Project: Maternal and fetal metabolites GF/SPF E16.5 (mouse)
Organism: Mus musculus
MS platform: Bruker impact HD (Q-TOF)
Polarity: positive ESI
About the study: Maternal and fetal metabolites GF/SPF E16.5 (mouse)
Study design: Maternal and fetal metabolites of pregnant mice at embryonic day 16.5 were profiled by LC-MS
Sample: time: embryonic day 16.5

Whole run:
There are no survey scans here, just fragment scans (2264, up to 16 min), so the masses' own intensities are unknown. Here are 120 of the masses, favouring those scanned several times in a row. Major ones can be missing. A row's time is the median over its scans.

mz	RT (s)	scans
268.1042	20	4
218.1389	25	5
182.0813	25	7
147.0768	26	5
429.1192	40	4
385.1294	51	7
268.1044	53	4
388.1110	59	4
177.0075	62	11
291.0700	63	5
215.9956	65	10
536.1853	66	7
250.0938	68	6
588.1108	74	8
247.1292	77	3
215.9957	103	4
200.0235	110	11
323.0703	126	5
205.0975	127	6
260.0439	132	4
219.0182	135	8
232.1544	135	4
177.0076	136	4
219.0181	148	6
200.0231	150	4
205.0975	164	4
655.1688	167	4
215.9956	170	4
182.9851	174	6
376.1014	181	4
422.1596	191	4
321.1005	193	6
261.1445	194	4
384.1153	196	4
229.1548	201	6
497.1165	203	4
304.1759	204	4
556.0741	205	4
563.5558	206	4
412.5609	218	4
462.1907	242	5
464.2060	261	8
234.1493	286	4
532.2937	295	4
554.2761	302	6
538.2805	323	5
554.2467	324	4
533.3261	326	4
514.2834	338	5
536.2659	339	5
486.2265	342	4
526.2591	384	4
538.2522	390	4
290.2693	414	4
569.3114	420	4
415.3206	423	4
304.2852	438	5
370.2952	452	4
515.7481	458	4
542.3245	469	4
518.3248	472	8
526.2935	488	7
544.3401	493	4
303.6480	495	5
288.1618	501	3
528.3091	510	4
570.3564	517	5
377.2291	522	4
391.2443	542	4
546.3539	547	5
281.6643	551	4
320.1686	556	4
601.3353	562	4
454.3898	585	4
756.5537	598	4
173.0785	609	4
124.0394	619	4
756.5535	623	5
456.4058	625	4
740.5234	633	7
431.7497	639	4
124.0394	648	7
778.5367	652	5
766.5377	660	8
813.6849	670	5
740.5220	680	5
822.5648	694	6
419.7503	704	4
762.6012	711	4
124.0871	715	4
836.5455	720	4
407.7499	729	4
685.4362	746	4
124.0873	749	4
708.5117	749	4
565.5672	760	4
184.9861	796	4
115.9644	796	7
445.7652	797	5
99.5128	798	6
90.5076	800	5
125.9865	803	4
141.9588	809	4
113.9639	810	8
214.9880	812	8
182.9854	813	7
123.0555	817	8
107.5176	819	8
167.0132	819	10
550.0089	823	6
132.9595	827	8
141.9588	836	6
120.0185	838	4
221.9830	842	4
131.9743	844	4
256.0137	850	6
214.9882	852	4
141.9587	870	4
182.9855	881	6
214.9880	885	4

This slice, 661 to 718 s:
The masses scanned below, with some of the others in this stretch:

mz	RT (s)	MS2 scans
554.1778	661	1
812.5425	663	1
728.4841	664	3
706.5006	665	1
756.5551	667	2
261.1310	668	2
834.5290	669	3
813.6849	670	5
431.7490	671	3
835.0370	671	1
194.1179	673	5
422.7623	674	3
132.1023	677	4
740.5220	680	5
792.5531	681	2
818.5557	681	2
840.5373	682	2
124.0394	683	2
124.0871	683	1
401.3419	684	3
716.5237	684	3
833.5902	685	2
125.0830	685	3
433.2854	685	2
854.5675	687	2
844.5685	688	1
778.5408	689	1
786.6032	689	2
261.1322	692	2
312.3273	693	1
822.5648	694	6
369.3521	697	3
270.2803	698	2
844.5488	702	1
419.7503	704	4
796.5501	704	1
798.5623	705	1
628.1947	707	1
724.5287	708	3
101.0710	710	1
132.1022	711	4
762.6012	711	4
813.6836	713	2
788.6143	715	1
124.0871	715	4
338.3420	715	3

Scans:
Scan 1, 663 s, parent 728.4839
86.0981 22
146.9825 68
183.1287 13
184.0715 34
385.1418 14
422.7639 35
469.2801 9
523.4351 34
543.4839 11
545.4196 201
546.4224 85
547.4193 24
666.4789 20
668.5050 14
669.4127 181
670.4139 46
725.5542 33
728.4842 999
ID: Likely the lipid PC 29:1;O (C37H72NO9P, [M+Na]+). (p = 0.82).
Peak assignments:
m/z 146.9825 C2H5NaO4P+
m/z 669.4127 C34H63NaO9P+ (C3H9N lost)
m/z 728.4842 C37H72NNaO9P+ precursor

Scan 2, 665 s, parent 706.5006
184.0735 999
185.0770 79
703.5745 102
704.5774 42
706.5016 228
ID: Appears at about the same time as scan 1, and the two masses fit one molecule, C37H72NO9P, as [M+Na]+ there and [M+H]+ here. Likely the lipid PC 29:1;O (C37H72NO9P, [M+H]+). Another ion of the same compound would help confirm this. (p = 0.76).
Peak assignments:
m/z 184.0735 C5H15NO4P+
m/z 706.5016 C37H73NO9P+ precursor

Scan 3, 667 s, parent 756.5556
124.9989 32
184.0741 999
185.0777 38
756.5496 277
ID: Likely formula C42H78NO8P ([M+H]+, ion C42H79NO8P+). (p = 0.98). Likely class: Glycerophospholipids.
Peak assignments:
m/z 184.0741 C5H15NO4P+
m/z 756.5496 C42H79NO8P+ precursor

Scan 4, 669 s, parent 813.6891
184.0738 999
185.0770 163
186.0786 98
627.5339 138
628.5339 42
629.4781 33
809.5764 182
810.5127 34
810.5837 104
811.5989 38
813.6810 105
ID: sphingomyelin; SM 42:2;O2; C47H93N2O6P; [M+H]+.
Peak assignments:
m/z 184.0738 C5H15NO4P+
m/z 813.6810 C47H94N2O6P+ precursor

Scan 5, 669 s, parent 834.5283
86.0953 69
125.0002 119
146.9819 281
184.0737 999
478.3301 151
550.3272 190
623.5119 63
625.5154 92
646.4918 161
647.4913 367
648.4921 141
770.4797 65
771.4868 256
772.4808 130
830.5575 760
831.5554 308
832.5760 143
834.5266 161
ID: Ion formula probably C44H78NNaO10P+. Another ion of the same compound would help confirm this. (p = 0.64).
Peak assignments:
m/z 146.9819 C2H5NaO4P+
m/z 834.5266 C44H78NNaO10P+ precursor

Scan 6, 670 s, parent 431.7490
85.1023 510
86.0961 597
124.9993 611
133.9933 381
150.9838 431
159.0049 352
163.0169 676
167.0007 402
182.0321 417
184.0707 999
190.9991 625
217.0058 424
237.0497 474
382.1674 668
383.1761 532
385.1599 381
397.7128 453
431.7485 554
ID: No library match. Formula: undetermined. Low-mass fragments fit 86.0961 C5H12N+.

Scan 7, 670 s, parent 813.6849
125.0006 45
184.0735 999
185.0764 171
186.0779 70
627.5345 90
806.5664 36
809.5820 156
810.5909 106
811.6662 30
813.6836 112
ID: Likely formula C47H93N2O6P ([M+H]+, ion C47H94N2O6P+). (p = 0.92). Likely class: Sphingolipids.
Peak assignments:
m/z 125.0006 C2H6O4P+
m/z 184.0735 C5H15NO4P+
m/z 813.6836 C47H94N2O6P+ precursor

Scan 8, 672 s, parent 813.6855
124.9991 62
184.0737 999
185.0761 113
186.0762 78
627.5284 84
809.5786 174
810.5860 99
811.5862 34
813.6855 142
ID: Lipid: SM 42:2;O2 (C47H93N2O6P, [M+H]+).
Peak assignments:
m/z 184.0737 C5H15NO4P+
m/z 813.6855 C47H94N2O6P+ precursor

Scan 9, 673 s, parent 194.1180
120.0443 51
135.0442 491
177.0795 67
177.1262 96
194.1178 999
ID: Likely formula C11H15NO2 ([M+H]+, ion C11H16NO2+). (p = 0.91).
Peak assignments:
m/z 120.0443 C7H6NO+ (C4H10O lost)
m/z 135.0442 C8H7O2+ (C3H9N lost)
m/z 194.1178 C11H16NO2+ precursor
Ranked candidates for C11H15NO2 [M+H]+:
CNC(C)Cc1cccc(C(=O)O)c1 (in silico) 0.06
1,3-Benzodioxolylbutanamine, CCC(N)Cc1ccc2c(c1)OCO2 0.06
N-(1,3-benzodioxol-5-ylmethyl)propan-2-amine, CC(C)NCc1ccc2c(c1)OCO2 0.04
not listed 0.84

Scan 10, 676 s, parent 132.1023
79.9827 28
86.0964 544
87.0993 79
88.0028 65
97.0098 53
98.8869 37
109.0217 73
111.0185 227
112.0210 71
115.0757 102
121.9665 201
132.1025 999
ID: Ion formula C6H14NO2+; adduct and structure open. This scan alone may not settle the call.

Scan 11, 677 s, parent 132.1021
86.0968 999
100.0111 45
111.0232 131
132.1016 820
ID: Likely formula C6H13NO2 ([M+H]+, ion C6H14NO2+). (p = 0.97). Likely class: Carboxylic acids and derivatives.
Peak assignments:
m/z 86.0968 C5H12N+ (CH2O2 lost)
m/z 132.1016 C6H14NO2+ precursor
Ranked candidates for C6H13NO2 [M+H]+:
Isoleucine, CCC(C)C(N)C(=O)O 0.27
Leucine, CC(C)CC(N)C(=O)O 0.06
not listed 0.67

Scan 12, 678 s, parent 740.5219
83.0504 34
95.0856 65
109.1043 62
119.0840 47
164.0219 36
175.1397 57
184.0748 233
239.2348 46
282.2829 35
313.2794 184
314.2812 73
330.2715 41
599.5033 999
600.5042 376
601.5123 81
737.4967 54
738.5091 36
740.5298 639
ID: The ion is best explained as C41H75NO8P+.
Peak assignments:
m/z 95.0856 C7H11+
m/z 184.0748 C12H10NO+
m/z 599.5033 C39H67O4+ (C2H8NO4P lost)
m/z 740.5298 C41H75NO8P+ precursor

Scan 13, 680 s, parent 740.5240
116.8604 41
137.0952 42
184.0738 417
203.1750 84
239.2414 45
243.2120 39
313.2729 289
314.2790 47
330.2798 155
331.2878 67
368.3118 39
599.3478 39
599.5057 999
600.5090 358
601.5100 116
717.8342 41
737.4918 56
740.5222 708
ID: Ion formula C41H75NO8P+; adduct and structure open. (p = 1.00). Likely class: Glycerophospholipids.
Peak assignments:
m/z 137.0952 C9H13O+
m/z 184.0738 C5H15NO4P+
m/z 313.2729 C19H37O3+
m/z 330.2798 C22H36NO+
m/z 599.5057 C39H67O4+ (C2H8NO4P lost)
m/z 740.5222 C41H75NO8P+ precursor

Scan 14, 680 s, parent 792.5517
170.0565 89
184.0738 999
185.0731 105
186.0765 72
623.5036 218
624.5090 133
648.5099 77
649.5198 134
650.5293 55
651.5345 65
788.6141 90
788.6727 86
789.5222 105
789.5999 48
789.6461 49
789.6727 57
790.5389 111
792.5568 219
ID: Ion formula probably C45H79NO8P+. (p = 0.64).
Peak assignments:
m/z 184.0738 C5H15NO4P+
m/z 648.5099 C39H71NO4P+ (C6H8O4 lost)
m/z 650.5293 C39H73NO4P+ (C6H6O4 lost)
m/z 651.5345 C43H71O4+ (C2H8NO4P lost)
m/z 792.5568 C45H79NO8P+ precursor

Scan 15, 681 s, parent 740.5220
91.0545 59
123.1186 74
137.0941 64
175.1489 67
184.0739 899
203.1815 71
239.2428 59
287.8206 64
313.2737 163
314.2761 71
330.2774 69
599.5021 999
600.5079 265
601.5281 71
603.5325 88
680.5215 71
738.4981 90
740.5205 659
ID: Ion formula C41H75NO8P+; adduct and structure open. (p = 1.00). Likely class: Glycerophospholipids.
Peak assignments:
m/z 91.0545 C7H7+
m/z 175.1489 C13H19+
m/z 184.0739 C5H15NO4P+
m/z 313.2737 C19H37O3+
m/z 599.5021 C39H67O4+ (C2H8NO4P lost)
m/z 603.5325 C39H71O4+ (C2H4NO4P lost)
m/z 740.5205 C41H75NO8P+ precursor

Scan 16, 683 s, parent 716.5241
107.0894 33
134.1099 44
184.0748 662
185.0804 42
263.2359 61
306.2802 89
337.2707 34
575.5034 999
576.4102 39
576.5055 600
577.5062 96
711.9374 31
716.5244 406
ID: Ion formula C39H75NO8P+; adduct and structure open. (p = 1.00). Likely class: Glycerophospholipids.
Peak assignments:
m/z 184.0748 C12H10NO+
m/z 263.2359 C18H31O+
m/z 306.2802 C20H36NO+
m/z 575.5034 C37H67O4+ (C2H8NO4P lost)
m/z 716.5244 C39H75NO8P+ precursor

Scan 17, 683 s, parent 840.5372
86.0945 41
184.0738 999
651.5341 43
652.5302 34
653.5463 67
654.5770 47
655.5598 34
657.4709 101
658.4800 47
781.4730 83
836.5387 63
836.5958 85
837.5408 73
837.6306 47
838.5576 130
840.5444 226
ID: Ion formula probably C43H80NNaO11P+. (p = 0.58). Likely class: Glycerophospholipids.
Peak assignments:
m/z 654.5770 C41H77NNaO3+ (C2H3O8P lost)
m/z 840.5444 C43H80NNaO11P+ precursor

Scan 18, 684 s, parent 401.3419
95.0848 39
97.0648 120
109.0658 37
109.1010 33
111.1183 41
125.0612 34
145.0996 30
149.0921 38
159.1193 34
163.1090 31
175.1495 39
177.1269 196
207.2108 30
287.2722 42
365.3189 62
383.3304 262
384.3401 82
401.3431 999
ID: Ion formula C27H45O2+; adduct and structure open. (p = 1.00). Likely class: Steroids and steroid derivatives.
Peak assignments:
m/z 95.0848 C7H11+
m/z 97.0648 C6H9O+
m/z 109.0658 C7H9O+
m/z 109.1010 C8H13+
m/z 177.1269 C12H17O+
m/z 207.2108 C15H27+ (C12H18O2 lost)
m/z 287.2722 C21H35+ (C6H10O2 lost)
m/z 365.3189 C27H41+ (2 H2O lost)
m/z 383.3304 C27H43O+ (H2O lost)
m/z 384.3401 C27H44O+•
m/z 401.3431 C27H45O2+ precursor
Ranked candidates for C27H44O2 [M+H]+:
alfacalcidol, C=C1C(=CC=C2CCCC3(C)C2CCC3C(C)CCCC(C)C)CC(O)CC1O 0.25
7-Dehydrocholesterol 5,6-oxide, CC(C)CCCC(C)C1CCC2C3=CC4OC45CC(O)CCC5(C)C3CCC21C 0.09
cholesta-5,7-dien-3beta,25-diol, CC(CCCC(C)(C)O)C1CCC2C3=CC=C4CC(O)CCC4(C)C3CCC21C 0.09
7-alpha-hydroxy-4-cholesten-3-one, CC(C)CCCC(C)C1CCC2C3C(O)CC4=CC(=O)CCC4(C)C3CCC12C 0.09
7alpha-Hydroxy-4-cholesten-3-one, CC(C)CCCC(C)C1CCC2C3C(O)C=C4CC(=O)CCC4(C)C3CCC12C 0.04
not listed 0.44

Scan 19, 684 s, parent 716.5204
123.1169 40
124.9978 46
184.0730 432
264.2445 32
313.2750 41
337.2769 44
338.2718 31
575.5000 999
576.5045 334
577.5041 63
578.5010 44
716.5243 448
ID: Ion formula probably C39H75NO8P+.

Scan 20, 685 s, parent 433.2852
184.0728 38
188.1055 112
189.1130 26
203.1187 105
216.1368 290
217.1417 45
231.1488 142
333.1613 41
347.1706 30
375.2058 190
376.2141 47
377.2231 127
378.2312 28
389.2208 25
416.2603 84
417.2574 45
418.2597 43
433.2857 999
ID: Ion formula C28H37N2O2+; adduct and structure open. (p = 0.95). Likely class: Quinolines and derivatives.
Peak assignments:
m/z 203.1187 C12H15N2O+
m/z 231.1488 C14H19N2O+
m/z 333.1613 C21H21N2O2+ (C7H16 lost)
m/z 375.2058 C24H27N2O2+ (C4H10 lost)
m/z 376.2141 C24H28N2O2+•
m/z 377.2231 C24H29N2O2+ (C4H8 lost)
m/z 389.2208 C25H29N2O2+ (C3H8 lost)
m/z 416.2603 C28H34NO2+ (NH3 lost)
m/z 418.2597 C27H34N2O2+•
m/z 433.2857 C28H37N2O2+ precursor

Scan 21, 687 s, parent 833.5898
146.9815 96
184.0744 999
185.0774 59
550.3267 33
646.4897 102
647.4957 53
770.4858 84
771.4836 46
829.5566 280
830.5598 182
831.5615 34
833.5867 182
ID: Ion formula probably C48H83NO8P+. What was isolated is the M+1 isotope of that ion.

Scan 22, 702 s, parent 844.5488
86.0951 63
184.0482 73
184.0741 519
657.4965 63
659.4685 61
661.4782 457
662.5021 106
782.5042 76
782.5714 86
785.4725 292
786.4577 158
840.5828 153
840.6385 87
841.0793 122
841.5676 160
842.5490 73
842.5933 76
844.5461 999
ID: Ion formula probably C46H80NNaO9P+. (p = 0.58).
Peak assignments:
m/z 659.4685 C43H63O5+
m/z 785.4725 C43H71NaO9P+ (C3H9N lost)
m/z 844.5461 C46H80NNaO9P+ precursor

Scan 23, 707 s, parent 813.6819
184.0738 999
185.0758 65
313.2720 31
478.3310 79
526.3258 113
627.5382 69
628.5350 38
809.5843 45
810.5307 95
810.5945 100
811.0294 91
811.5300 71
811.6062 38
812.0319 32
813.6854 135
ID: Likely formula C47H93N2O6P ([M+H]+, ion C47H94N2O6P+). This scan alone may not settle the call. (p = 0.79).
Peak assignments:
m/z 184.0738 C5H15NO4P+
m/z 478.3310 C24H49NO6P+
m/z 813.6854 C47H94N2O6P+ precursor

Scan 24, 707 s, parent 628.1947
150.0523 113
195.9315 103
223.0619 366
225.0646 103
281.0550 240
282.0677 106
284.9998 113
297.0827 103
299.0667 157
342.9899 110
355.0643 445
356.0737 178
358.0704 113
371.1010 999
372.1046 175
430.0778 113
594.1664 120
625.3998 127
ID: Likely siloxane background ion. This scan alone may not settle the call. (p = 0.93)

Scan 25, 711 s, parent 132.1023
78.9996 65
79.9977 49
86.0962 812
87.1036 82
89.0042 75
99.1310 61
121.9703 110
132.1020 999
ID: Tentatively Leucine, CC(C)CC(N)C(=O)O or a related isomer (C6H13NO2, [M+H]+). (p = 0.52). Likely class: Carboxylic acids and derivatives.
Peak assignments:
m/z 86.0962 C5H12N+ (CH2O2 lost)
m/z 132.1020 C6H14NO2+ precursor

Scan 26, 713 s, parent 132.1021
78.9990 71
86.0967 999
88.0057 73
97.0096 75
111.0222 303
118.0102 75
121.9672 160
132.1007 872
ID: Tentatively Leucine, CC(C)CC(N)C(=O)O or a related isomer (C6H13NO2, [M+H]+). (p = 0.55). Likely class: Carboxylic acids and derivatives. This scan alone may not settle the call.
Peak assignments:
m/z 86.0967 C5H12N+ (CH2O2 lost)
m/z 132.1007 C6H14NO2+ precursor

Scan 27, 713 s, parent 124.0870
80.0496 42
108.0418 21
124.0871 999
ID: Likely formula C6H9N3 ([M+H]+, ion C6H10N3+). This scan alone may not settle the call. (p = 0.85).
Peak assignments:
m/z 80.0496 C5H6N+ (CH4N2 lost)
m/z 124.0871 C6H10N3+ precursor
Ranked candidates for C6H9N3 [M+H]+:
2,5-dimethylpyrimidin-4-amine, Cc1ncc(C)c(N)n1 0.44
3,3'-Iminobispropanenitrile, N#CCCNCCC#N 0.08
not listed 0.48

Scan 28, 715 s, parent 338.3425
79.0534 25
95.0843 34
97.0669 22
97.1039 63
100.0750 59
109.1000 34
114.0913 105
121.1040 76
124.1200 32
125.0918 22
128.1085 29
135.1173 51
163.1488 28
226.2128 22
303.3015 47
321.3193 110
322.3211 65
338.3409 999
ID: Ion formula C22H44NO+; adduct and structure open.

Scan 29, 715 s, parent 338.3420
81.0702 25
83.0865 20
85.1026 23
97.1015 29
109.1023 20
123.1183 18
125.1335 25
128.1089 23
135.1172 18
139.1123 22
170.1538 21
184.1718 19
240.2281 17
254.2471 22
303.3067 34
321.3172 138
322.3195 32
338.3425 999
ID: Ion formula probably C22H44NO+. This scan alone may not settle the call.

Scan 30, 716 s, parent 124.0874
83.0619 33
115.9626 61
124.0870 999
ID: Ion formula C6H10N3+; adduct and structure open. This scan alone may not settle the call.

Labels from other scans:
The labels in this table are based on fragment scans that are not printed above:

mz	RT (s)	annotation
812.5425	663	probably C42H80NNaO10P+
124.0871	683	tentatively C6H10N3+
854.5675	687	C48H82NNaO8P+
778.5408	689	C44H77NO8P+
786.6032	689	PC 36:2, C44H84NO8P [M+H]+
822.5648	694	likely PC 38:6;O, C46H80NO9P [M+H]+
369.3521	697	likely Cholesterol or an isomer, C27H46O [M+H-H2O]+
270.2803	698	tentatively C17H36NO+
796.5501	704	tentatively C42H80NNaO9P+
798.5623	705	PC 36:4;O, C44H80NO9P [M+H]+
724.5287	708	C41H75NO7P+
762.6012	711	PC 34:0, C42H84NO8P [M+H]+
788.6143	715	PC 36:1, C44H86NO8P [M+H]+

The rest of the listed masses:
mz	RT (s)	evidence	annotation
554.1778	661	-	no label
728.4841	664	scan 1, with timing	probably [M+Na]+ of the molecule that gives 706.5006 (likely PC 29:1;O)
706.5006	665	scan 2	likely PC 29:1;O, C37H72NO9P [M+H]+
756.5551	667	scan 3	probably C42H78NO8P [M+H]+
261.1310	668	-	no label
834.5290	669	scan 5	tentatively C44H78NNaO10P+
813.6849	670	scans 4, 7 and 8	SM 42:2;O2, C47H93N2O6P [M+H]+
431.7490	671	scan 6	no label
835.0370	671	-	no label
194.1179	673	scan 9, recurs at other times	probably C11H15NO2 [M+H]+ (perhaps background, or a peak's tail)
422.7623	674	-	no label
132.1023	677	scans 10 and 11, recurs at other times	probably C6H13NO2 [M+H]+ (perhaps background, or a peak's tail)
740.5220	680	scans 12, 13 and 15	C41H75NO8P+
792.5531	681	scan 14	tentatively C45H79NO8P+
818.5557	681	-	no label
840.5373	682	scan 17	tentatively C43H80NNaO11P+
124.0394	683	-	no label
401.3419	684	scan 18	C27H45O2+
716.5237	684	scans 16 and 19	C39H75NO8P+
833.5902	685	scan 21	perhaps an isotope peak of C48H83NO8P+
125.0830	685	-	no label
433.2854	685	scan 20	C28H37N2O2+
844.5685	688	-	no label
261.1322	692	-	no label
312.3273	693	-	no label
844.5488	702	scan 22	tentatively C46H80NNaO9P+
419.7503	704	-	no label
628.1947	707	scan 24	probably a siloxane background ion
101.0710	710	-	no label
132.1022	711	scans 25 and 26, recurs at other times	tentatively Leucine or an isomer, C6H13NO2 [M+H]+ (perhaps background, or a peak's tail)
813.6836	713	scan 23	probably C47H93N2O6P [M+H]+
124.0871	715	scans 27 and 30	probably C6H9N3 [M+H]+
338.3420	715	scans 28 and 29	probably C22H44NO+

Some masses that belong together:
- At 665 s, 2 masses probably come from one molecule, likely PC 29:1;O (C37H72NO9P): 706.5006 [M+H]+ and 728.4841 [M+Na]+.